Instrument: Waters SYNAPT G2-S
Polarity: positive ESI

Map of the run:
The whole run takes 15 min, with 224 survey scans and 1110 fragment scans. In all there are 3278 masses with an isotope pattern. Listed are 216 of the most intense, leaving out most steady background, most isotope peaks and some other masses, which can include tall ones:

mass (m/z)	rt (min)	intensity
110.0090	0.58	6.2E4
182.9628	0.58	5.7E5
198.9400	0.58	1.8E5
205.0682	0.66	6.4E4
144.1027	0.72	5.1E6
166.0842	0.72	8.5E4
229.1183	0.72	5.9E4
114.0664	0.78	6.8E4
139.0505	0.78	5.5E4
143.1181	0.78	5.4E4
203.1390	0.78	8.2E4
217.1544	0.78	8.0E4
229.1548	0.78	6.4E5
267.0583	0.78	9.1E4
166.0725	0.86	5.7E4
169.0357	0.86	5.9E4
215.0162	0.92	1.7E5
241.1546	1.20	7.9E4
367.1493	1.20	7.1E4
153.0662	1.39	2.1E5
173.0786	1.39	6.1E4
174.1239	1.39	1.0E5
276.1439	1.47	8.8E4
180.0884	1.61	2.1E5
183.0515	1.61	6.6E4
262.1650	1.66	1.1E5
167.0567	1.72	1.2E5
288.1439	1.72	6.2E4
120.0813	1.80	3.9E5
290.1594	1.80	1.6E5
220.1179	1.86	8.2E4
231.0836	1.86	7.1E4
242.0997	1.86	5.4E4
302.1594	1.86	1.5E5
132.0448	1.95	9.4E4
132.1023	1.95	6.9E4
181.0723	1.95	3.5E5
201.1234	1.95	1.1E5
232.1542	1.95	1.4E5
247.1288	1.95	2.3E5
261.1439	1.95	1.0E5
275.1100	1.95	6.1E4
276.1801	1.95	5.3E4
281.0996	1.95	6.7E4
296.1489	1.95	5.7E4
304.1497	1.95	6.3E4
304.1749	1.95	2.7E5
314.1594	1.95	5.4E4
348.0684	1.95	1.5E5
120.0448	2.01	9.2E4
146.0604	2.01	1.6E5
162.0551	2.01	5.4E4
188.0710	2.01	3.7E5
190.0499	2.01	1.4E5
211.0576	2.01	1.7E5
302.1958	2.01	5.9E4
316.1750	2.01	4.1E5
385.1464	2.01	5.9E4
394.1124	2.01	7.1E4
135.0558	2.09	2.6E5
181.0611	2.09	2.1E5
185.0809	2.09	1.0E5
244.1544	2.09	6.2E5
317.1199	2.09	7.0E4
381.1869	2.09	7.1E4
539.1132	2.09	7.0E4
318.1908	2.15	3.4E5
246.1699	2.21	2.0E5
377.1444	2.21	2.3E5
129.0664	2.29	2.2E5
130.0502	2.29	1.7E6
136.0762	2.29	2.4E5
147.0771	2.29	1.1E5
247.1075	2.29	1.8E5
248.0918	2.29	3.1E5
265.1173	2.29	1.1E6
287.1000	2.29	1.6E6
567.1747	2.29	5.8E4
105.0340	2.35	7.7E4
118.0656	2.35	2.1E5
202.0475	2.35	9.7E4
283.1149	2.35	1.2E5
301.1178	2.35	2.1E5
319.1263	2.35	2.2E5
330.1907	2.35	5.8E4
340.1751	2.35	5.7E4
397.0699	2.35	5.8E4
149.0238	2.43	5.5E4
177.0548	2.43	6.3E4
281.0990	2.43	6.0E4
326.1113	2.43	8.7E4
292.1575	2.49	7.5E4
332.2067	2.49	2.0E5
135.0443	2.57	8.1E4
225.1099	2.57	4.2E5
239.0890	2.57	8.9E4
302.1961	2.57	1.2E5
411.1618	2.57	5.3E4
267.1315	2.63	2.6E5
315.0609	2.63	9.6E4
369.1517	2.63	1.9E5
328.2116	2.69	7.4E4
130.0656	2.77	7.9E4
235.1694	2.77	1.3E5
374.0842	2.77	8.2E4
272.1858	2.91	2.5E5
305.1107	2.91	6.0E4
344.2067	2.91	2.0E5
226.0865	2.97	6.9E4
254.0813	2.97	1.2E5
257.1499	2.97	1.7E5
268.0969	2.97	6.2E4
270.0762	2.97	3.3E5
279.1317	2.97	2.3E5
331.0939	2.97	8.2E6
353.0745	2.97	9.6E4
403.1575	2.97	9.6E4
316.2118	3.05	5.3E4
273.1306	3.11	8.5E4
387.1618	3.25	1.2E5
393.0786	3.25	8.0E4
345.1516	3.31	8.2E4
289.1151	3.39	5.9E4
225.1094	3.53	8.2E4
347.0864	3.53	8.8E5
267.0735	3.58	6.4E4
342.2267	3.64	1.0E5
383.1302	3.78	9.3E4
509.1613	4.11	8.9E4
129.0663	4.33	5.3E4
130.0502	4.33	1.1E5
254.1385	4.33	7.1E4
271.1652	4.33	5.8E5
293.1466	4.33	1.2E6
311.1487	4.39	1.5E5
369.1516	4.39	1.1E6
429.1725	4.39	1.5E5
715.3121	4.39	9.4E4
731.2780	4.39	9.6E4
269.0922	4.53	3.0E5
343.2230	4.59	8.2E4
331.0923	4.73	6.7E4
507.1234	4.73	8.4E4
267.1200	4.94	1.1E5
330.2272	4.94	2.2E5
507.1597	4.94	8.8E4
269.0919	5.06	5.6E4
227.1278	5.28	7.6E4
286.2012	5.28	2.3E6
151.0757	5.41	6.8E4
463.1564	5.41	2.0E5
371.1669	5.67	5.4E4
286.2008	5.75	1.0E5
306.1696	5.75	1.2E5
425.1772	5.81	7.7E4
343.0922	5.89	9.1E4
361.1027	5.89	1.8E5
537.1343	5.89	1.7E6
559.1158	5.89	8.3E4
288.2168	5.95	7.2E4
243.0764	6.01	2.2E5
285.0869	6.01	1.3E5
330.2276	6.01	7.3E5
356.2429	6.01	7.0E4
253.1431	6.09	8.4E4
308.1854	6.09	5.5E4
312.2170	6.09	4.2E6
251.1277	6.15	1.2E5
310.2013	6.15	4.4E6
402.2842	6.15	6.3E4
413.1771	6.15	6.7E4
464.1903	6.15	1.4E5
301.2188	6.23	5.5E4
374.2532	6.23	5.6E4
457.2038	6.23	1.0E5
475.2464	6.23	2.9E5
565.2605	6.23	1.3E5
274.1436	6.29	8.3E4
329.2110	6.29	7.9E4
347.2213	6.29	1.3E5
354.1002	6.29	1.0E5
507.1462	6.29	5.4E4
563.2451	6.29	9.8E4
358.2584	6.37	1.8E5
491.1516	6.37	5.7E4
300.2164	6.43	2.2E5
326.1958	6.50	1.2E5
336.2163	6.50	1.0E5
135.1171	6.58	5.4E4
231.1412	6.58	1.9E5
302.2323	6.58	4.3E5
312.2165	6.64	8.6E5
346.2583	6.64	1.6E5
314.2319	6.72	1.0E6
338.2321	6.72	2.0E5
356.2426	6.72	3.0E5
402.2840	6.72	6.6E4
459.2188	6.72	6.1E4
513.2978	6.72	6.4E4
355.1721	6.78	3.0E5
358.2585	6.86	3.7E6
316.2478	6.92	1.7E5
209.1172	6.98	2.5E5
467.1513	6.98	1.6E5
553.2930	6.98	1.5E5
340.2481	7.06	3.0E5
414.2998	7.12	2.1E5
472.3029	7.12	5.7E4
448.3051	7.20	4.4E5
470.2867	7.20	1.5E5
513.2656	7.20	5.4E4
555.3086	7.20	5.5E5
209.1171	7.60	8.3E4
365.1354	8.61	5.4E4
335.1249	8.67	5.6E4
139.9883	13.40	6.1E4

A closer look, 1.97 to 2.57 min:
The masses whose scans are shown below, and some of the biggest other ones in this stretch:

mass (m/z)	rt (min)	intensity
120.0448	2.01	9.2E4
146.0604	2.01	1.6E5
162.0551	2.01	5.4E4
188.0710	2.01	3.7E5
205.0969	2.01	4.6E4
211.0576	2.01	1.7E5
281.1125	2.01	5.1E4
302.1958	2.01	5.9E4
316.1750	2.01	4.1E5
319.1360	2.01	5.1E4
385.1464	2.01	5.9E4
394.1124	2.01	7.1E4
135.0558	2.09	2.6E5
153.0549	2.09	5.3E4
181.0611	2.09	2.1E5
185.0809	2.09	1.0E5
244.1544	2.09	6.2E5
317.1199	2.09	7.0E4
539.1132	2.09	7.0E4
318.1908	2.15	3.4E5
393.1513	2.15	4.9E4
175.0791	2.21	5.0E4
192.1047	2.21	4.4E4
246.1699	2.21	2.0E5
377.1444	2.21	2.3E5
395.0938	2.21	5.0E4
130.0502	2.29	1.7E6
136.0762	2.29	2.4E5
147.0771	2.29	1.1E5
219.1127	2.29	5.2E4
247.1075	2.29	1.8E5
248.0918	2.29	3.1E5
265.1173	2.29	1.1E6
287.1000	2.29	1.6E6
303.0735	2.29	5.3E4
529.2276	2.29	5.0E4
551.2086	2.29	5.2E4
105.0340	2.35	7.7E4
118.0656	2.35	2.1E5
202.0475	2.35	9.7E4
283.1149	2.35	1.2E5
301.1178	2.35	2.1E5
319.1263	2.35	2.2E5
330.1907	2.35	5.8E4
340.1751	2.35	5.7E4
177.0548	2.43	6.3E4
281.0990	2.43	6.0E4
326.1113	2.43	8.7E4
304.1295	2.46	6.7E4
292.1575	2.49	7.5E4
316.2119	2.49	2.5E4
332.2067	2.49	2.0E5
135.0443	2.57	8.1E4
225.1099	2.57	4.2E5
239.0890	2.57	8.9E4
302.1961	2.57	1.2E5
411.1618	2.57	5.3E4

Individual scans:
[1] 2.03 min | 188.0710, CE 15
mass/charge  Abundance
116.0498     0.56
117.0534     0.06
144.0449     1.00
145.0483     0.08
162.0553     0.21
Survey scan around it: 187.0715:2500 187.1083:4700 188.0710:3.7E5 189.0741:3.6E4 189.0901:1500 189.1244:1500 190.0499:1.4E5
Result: Composition C11H10NO2+; not identified further. Estimated probability 0.96.
Assigned peaks: m/z 116.0498 C8H6N+; m/z 144.0449 C9H6NO+; m/z 162.0553 C9H8NO2+

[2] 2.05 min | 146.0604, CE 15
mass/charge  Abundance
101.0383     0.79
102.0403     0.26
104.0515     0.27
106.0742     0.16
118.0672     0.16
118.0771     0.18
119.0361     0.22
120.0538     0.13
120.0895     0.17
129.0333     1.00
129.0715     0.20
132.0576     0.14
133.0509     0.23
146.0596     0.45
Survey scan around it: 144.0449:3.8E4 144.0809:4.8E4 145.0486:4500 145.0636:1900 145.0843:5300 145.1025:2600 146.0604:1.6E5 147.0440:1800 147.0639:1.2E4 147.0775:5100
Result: Ion formula probably C9H8NO+. Estimated probability 0.85.
Assigned peaks: m/z 101.0383 C8H5+; m/z 129.0333 C9H5O+; m/z 146.0596 C9H8NO+ (precursor)

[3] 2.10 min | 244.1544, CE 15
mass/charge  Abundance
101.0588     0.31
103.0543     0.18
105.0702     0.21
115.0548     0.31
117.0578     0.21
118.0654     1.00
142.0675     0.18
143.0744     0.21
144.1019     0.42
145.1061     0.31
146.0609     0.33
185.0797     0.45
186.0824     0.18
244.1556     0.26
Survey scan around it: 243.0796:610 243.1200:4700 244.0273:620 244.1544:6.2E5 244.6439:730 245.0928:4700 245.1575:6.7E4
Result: Ion formula probably C12H22NO4+. This scan alone may not settle the call. Estimated probability 0.82.
Assigned peaks: m/z 101.0588 C5H9O2+; m/z 103.0543 C8H7+; m/z 105.0702 C8H9+; m/z 115.0548 C9H7+; m/z 118.0654 C8H8N+; m/z 144.1019 C7H14NO2+; m/z 146.0609 C9H8NO+; m/z 185.0797 C9H13O4+; m/z 244.1556 C12H22NO4+ (precursor)

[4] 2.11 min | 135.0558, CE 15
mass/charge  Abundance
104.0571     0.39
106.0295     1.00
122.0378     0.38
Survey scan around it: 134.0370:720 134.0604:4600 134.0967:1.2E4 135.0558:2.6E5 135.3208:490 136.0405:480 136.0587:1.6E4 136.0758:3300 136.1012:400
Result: Composition C7H7N2O+; not identified further. This scan alone may not settle the call. Estimated probability 0.91.
Assigned peaks: m/z 106.0295 C6H4NO+

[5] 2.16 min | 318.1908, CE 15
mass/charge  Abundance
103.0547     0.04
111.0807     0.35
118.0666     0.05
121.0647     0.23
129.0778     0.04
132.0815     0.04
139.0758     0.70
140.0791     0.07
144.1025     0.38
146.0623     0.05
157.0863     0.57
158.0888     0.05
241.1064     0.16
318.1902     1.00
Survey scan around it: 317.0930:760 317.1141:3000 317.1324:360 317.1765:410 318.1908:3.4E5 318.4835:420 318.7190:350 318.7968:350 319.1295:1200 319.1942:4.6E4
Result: Probably CAR 8:1;O2, C15H27NO6, as [M+H]+. Estimated probability 0.76.
Assigned peaks: m/z 103.0547 C8H7+; m/z 111.0807 C7H11O+; m/z 118.0666 C8H8N+; m/z 121.0647 C8H9O+; m/z 132.0815 C9H10N+; m/z 139.0758 C8H11O2+; m/z 144.1025 C7H14NO2+; m/z 157.0863 C8H13O3+; m/z 241.1064 C12H17O5+; m/z 318.1902 C15H28NO6+ (precursor)

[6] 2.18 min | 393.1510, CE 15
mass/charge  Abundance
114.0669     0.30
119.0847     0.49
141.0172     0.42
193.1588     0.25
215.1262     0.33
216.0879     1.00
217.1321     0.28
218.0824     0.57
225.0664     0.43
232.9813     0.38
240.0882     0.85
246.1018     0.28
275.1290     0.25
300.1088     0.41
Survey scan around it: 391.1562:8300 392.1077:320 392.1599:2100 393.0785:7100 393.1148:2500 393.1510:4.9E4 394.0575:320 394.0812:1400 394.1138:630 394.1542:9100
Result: [M+H]+ of C16H20N6O6; best candidate, uncertain: COC(=O)NC(C(=O)OC)C(O)Cc1c(C)nc2n(C)c3nc[nH]c3c(=O)n12. This scan alone may not settle the call. Estimated probability 0.61.
Chance of each structure for C16H20N6O6 [M+H]+: COC(=O)NC(C(=O)OC)C(O)Cc1c(C)nc2n(C)c3nc[nH]c3c(=O)n12 (0.61); other (0.39)
Assigned peaks: m/z 114.0669 C4H8N3O+; m/z 119.0847 C9H11+; m/z 218.0824 C12H12NO3+; m/z 225.0664 C13H9N2O2+; m/z 300.1088 C14H14N5O3+

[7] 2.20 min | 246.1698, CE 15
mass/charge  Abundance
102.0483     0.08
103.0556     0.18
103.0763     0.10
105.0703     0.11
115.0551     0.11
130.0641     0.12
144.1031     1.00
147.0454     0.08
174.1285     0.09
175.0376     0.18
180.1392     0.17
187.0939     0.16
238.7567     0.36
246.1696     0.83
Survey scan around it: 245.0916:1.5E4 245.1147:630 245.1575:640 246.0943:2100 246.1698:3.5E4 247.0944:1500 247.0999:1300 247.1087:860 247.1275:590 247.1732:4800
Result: Ion formula probably C12H24NO4+. Estimated probability 0.59.
Assigned peaks: m/z 103.0556 C8H7+; m/z 103.0763 C5H11O2+; m/z 105.0703 C8H9+; m/z 115.0551 C9H7+; m/z 130.0641 C9H8N+; m/z 144.1031 C7H14NO2+; m/z 174.1285 C12H16N+; m/z 180.1392 C11H18NO+; m/z 246.1696 C12H24NO4+ (precursor)

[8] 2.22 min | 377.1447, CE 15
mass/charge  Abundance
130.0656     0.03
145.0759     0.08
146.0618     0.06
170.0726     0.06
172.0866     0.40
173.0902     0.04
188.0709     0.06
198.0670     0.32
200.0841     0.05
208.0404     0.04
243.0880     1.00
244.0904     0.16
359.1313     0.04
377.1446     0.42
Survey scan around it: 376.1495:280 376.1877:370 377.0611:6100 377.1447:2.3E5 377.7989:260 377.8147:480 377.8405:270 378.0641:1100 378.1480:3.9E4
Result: [M+H]+ of C17H20N4O6, probably Riboflavin, Cc1cc2nc3c(=O)[nH]c(=O)nc-3n(CC(O)C(O)C(O)CO)c2cc1C. Estimated probability 0.88.
Chance of each structure for C17H20N4O6 [M+H]+: Riboflavin, Cc1cc2nc3c(=O)[nH]c(=O)nc-3n(CC(O)C(O)C(O)CO)c2cc1C (0.88); other (0.12)
Assigned peaks: m/z 145.0759 C9H9N2+; m/z 172.0866 C10H10N3+; m/z 188.0709 C11H10NO2+; m/z 198.0670 C11H8N3O+; m/z 377.1446 C17H21N4O6+ (precursor)

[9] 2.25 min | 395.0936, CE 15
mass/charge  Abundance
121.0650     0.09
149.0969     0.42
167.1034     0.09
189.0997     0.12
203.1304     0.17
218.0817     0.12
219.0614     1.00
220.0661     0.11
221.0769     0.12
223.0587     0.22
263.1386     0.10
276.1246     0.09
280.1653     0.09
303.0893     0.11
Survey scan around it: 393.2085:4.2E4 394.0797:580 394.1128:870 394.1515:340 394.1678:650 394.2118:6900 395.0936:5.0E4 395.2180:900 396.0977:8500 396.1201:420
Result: Composition C16H20NaO10+; not identified further. This scan alone may not settle the call. Estimated probability 0.94.
Assigned peaks: m/z 121.0650 C8H9O+; m/z 149.0969 C10H13O+; m/z 167.1034 C8H16NaO2+; m/z 219.0614 C10H12NaO4+; m/z 221.0769 C10H14NaO4+

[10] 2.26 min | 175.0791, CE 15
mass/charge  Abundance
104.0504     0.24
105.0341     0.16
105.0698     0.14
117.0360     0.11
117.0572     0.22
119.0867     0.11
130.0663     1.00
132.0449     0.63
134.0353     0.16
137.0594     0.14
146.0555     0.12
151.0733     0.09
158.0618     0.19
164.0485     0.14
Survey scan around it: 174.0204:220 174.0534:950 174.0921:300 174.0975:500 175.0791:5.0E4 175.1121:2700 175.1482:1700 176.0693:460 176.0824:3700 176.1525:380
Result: No confident formula. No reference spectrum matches.

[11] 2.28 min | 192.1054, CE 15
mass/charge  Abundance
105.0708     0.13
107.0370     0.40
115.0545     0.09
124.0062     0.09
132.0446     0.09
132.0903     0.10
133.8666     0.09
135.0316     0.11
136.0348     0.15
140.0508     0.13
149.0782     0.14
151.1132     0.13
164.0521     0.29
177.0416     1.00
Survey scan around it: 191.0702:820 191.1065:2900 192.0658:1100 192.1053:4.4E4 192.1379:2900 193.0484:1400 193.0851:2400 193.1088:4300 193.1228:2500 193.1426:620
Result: No confident formula. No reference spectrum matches.

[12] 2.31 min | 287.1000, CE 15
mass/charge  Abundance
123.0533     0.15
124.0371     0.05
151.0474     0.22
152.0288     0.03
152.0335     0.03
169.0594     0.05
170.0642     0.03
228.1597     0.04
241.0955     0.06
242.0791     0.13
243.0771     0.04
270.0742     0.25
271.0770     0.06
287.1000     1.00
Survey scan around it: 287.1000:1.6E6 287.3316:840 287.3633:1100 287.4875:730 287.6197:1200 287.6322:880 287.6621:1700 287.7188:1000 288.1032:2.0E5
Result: [M+Na]+ of C13H16N2O4, probably Phenylacetylglutamine, NC(=O)CCC(NC(=O)Cc1ccccc1)C(=O)O. Estimated probability 0.89. Likely class: Carboxylic acids and derivatives.
Chance of each structure for C13H16N2O4 [M+Na]+: Phenylacetylglutamine, NC(=O)CCC(NC(=O)Cc1ccccc1)C(=O)O (0.89); other (0.11)
Assigned peaks: m/z 123.0533 C4H8N2NaO+; m/z 124.0371 C4H7NNaO2+; m/z 151.0474 C5H8N2NaO2+; m/z 152.0335 C7H6NO3+; m/z 169.0594 C5H10N2NaO3+; m/z 241.0955 C12H14N2NaO2+; m/z 242.0791 C12H13NNaO3+; m/z 270.0742 C13H13NNaO4+; m/z 287.1000 C13H16N2NaO4+ (precursor)

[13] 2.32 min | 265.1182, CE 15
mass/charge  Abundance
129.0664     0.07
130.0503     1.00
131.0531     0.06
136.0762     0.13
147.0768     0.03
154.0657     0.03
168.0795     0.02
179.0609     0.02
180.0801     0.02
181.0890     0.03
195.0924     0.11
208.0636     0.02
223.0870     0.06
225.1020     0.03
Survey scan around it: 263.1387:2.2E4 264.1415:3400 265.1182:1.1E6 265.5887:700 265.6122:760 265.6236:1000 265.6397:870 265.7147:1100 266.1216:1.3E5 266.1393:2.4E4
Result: Appears at about the same time as scan 12, and together they fit one molecule, C13H16N2O4, as [M+Na]+ there and [M+H]+ here. [M+H]+ of C13H16N2O4, probably Phenylacetylglutamine, NC(=O)CCC(NC(=O)Cc1ccccc1)C(=O)O. Estimated probability 0.77.
Chance of each structure for C13H16N2O4 [M+H]+: Phenylacetylglutamine, NC(=O)CCC(NC(=O)Cc1ccccc1)C(=O)O (0.77); other (0.23)
Assigned peaks: m/z 129.0664 C5H9N2O2+; m/z 130.0503 C5H8NO3+ (piece *C(CCC(N)=O)C(=O)O); m/z 136.0762 C8H10NO+ (piece *NC(=O)Cc1ccccc1)

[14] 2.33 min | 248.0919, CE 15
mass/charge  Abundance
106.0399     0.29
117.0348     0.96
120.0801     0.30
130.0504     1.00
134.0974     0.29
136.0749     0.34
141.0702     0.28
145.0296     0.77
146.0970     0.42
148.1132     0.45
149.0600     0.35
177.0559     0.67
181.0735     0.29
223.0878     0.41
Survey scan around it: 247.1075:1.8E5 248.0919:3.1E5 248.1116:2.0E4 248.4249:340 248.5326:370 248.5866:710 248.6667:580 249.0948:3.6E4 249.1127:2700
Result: Ion formula probably C13H14NO4+. Estimated probability 0.60.
Assigned peaks: m/z 117.0348 C8H5O+; m/z 120.0801 C8H10N+; m/z 130.0504 C5H8NO3+; m/z 134.0974 C9H12N+; m/z 136.0749 C8H10NO+; m/z 141.0702 C11H9+; m/z 145.0296 C9H5O2+; m/z 146.0970 C10H12N+; m/z 148.1132 C10H14N+; m/z 149.0600 C9H9O2+; m/z 177.0559 C10H9O3+

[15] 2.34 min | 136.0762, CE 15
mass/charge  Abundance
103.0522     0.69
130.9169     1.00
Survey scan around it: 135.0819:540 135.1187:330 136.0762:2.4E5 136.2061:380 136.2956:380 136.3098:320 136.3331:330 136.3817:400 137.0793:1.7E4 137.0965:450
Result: Appears at about the same time as scan 14, whose fragments include this mass, so it may be a piece broken off in the ion source. From this scan alone: Ion formula probably C8H10NO+. This scan alone may not settle the call. Some main peaks are unassigned, so the spectrum may be mixed.

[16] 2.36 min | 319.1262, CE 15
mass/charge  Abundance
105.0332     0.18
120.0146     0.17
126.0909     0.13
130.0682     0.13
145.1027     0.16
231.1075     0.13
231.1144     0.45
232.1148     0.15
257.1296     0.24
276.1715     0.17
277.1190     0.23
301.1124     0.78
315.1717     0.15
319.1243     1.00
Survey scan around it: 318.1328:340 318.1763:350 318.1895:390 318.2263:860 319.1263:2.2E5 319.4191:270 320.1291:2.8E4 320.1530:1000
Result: Composition C14H20N2NaO5+; not identified further. This scan alone may not settle the call.

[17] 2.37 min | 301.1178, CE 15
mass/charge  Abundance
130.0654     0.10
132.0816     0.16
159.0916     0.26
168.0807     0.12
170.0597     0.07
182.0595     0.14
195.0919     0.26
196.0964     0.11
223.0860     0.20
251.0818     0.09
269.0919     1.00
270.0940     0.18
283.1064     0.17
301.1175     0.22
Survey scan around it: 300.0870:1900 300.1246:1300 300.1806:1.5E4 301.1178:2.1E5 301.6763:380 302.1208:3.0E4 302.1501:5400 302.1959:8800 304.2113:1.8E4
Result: Ion C16H17N2O4+, likely [M+H]+ of C16H16N2O4; structure open. Estimated probability 0.93.
Assigned peaks: m/z 130.0654 C9H8N+; m/z 132.0816 C9H10N+; m/z 159.0916 C10H11N2+; m/z 168.0807 C12H10N+; m/z 170.0597 C11H8NO+; m/z 182.0595 C12H8NO+; m/z 195.0919 C13H11N2+; m/z 223.0860 C14H11N2O+; m/z 251.0818 C15H11N2O2+; m/z 269.0919 C15H13N2O3+; m/z 283.1064 C16H15N2O3+; m/z 301.1175 C16H17N2O4+ (precursor)

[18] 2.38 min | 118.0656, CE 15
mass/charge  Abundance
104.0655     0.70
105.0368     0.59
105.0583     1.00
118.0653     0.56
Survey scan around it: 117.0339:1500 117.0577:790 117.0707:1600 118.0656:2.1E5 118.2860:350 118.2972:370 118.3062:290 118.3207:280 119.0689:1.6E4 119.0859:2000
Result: Ion formula probably C8H8N+.

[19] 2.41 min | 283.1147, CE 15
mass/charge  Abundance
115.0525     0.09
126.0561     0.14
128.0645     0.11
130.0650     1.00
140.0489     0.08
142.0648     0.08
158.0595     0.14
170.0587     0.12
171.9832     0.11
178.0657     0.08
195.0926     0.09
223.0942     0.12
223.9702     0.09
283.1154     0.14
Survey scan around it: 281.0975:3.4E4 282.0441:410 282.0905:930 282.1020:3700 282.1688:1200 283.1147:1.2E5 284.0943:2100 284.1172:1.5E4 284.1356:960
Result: Losses from the precursor: C2H4O2 to 223.0942. Fragments with one fitting formula: 126.0561 C6H8NO2+. No confident formula. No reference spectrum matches.

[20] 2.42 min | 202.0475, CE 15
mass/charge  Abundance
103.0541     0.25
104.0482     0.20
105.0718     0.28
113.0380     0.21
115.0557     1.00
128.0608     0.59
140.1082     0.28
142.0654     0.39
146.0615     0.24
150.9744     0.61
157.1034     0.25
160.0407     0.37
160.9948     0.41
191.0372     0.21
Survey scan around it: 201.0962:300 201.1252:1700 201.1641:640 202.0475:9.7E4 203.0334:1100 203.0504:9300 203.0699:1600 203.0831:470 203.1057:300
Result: Composition C9H9NNaO3+; not identified further. Another ion of the same compound would help confirm this. Some main peaks are unassigned, so the spectrum may be mixed.

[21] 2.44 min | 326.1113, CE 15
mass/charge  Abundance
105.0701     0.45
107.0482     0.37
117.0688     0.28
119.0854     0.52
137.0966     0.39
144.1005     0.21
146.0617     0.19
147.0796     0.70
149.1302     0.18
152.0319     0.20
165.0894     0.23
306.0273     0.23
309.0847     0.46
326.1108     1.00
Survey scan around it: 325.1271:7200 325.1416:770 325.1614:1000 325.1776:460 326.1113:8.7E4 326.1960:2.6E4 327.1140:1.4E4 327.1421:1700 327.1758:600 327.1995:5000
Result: [M+Na]+ of C15H17N3O4, probably indol-3-ylacetylglutamine, NC(=O)CCC(NC(=O)Cc1c[nH]c2ccccc12)C(=O)O. This scan alone may not settle the call. Estimated probability 0.70.
Chance of each structure for C15H17N3O4 [M+Na]+: indol-3-ylacetylglutamine, NC(=O)CCC(NC(=O)Cc1c[nH]c2ccccc12)C(=O)O (0.70); NC(=O)CCC(NC(=O)Cc1cc2ccccc2[nH]1)C(=O)O (0.03); other (0.27)
Assigned peaks: m/z 105.0701 C8H9+; m/z 119.0854 C9H11+; m/z 137.0966 C9H13O+; m/z 152.0319 C5H7NNaO3+; m/z 309.0847 C15H14N2NaO4+; m/z 326.1108 C15H17N3NaO4+ (precursor)

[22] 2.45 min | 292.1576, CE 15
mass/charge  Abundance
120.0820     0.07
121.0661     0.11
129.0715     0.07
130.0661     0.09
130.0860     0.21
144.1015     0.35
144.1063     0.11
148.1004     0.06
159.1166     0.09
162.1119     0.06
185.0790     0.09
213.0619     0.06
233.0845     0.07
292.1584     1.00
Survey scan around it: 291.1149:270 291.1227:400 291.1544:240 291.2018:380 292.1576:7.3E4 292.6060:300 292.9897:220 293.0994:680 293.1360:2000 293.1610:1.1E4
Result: Losses from the precursor: C3H9N to 233.0845. Fragments with one fitting formula: 130.0661 C9H8N+, 121.0661 C8H9O+, 120.0820 C8H10N+. Commonly read as 130.0661 (indole methylene), 120.0820 (phenylalanine immonium), though other structures fit. No confident formula. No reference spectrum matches.

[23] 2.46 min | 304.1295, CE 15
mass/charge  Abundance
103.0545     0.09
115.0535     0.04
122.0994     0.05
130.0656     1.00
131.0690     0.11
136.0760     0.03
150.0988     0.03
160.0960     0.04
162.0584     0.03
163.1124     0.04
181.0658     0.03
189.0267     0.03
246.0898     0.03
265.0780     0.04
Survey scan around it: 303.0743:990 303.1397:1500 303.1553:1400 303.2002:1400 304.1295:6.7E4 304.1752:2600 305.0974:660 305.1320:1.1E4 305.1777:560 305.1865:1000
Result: Ion C15H18N3O4+, likely [M+H]+ of C15H17N3O4; structure open. Estimated probability 0.91.
Chance of each structure for C15H17N3O4 [M+H]+: indol-3-ylacetylglutamine, NC(=O)CCC(NC(=O)Cc1c[nH]c2ccccc12)C(=O)O (0.19); NC(=O)C(CCC(=O)O)NC(=O)Cc1c[nH]c2ccccc12 (in silico) (0.03); other (0.78)
Assigned peaks: m/z 103.0545 C8H7+; m/z 130.0656 C9H8N+; m/z 160.0960 C7H14NO3+; m/z 163.1124 C11H15O+

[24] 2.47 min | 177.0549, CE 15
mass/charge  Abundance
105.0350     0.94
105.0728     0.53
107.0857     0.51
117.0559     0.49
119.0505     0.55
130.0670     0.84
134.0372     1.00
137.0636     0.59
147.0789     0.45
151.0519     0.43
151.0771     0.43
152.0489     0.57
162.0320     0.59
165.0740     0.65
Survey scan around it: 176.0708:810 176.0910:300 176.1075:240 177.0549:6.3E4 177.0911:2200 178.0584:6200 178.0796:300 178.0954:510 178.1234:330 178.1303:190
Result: Ion formula probably C10H9O3+. Some main peaks are unassigned, so the spectrum may be mixed.

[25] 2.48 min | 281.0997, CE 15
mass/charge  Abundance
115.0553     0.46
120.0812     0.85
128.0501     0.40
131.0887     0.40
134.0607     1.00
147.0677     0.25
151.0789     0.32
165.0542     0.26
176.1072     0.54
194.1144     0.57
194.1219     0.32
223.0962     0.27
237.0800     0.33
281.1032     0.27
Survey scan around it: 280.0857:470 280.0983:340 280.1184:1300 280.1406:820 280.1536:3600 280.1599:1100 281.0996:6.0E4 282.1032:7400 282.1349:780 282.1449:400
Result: Fragments with one fitting formula: 128.0501 C9H6N+, 120.0812 C8H10N+, 115.0553 C9H7+. Commonly read as 120.0812 (phenylalanine immonium), though other structures fit. No confident formula. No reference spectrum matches.

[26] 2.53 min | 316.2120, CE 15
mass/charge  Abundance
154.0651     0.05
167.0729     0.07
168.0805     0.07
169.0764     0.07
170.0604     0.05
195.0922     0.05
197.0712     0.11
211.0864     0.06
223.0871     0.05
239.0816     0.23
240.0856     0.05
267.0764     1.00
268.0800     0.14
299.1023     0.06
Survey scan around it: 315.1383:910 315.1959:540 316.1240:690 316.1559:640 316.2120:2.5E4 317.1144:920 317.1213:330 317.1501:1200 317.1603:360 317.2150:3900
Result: Ion formula probably C16H30NO5+. This scan alone may not settle the call. Some main peaks are unassigned, so the spectrum may be mixed.

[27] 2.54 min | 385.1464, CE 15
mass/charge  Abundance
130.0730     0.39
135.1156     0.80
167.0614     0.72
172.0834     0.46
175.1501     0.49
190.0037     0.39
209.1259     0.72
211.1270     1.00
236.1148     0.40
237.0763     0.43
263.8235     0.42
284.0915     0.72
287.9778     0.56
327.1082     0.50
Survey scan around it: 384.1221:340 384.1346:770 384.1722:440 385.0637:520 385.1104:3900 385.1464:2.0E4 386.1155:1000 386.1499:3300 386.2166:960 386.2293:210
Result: No confident formula. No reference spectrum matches.

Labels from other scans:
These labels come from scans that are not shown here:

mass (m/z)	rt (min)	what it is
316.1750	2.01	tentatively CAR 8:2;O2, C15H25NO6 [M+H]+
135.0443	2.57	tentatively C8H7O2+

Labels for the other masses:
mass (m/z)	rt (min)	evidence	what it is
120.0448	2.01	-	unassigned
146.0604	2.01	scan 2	tentatively C9H8NO+
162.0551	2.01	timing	probably an in-source fragment of the molecule that gives 188.0710 (C11H10NO2+)
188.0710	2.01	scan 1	C11H10NO2+
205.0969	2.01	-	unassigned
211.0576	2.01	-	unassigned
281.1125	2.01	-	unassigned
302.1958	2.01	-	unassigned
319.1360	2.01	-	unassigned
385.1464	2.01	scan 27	unassigned
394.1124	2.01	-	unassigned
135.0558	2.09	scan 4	probably C7H7N2O+
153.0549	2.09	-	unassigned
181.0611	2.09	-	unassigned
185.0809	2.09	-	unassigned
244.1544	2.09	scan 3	tentatively C12H22NO4+
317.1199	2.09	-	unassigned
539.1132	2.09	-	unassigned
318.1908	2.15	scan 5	likely CAR 8:1;O2, C15H27NO6 [M+H]+
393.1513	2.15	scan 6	tentatively COC(=O)NC(C(=O)OC)C(O)Cc1c(C)nc2n(C)c3nc[nH]c3c(=O)n12, C16H20N6O6 [M+H]+
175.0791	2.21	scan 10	unassigned
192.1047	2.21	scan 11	unassigned
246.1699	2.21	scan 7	tentatively C12H24NO4+
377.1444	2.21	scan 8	likely Riboflavin, C17H20N4O6 [M+H]+
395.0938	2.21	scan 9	probably C16H20NaO10+
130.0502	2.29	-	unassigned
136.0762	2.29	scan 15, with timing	C8H10NO+, probably an in-source fragment of the molecule that gives 248.0918 (tentatively C13H14NO4+)
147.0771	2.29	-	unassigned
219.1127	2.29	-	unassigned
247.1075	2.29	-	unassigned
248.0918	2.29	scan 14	tentatively C13H14NO4+
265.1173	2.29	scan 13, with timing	probably [M+H]+ of the molecule that gives 287.1000 (likely Phenylacetylglutamine)
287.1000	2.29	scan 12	likely Phenylacetylglutamine, C13H16N2O4 [M+Na]+
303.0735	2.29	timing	probably [M+K]+ of the molecule that gives 287.1000 (likely Phenylacetylglutamine)
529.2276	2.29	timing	probably [2M+H]+ of the molecule that gives 287.1000 (likely Phenylacetylglutamine)
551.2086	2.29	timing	probably [2M+Na]+ of the molecule that gives 287.1000 (likely Phenylacetylglutamine)
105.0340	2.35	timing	probably an in-source fragment of the molecule that gives 319.1263 (C14H20N2NaO5+)
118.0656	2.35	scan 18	tentatively C8H8N+
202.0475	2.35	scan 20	probably C9H9NNaO3+ (the spectrum may be mixed)
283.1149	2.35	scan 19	unassigned
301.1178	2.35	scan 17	probably C16H16N2O4 [M+H]+
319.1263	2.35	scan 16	probably C14H20N2NaO5+
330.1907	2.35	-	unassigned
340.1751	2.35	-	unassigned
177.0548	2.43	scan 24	tentatively C10H9O3+ (the spectrum may be mixed)
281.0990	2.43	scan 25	unassigned
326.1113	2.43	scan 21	likely indol-3-ylacetylglutamine, C15H17N3O4 [M+Na]+
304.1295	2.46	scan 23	probably C15H17N3O4 [M+H]+
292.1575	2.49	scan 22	unassigned
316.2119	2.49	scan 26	tentatively C16H30NO5+ (the spectrum may be mixed)
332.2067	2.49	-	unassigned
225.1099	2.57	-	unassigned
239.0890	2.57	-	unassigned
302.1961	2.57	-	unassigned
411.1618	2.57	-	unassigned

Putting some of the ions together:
- At 2.29 min, 5 masses probably come from one molecule, likely Phenylacetylglutamine (C13H16N2O4): 287.1000 [M+Na]+, 265.1173 [M+H]+, 303.0735 [M+K]+, 529.2276 [2M+H]+ and 551.2086 [2M+Na]+.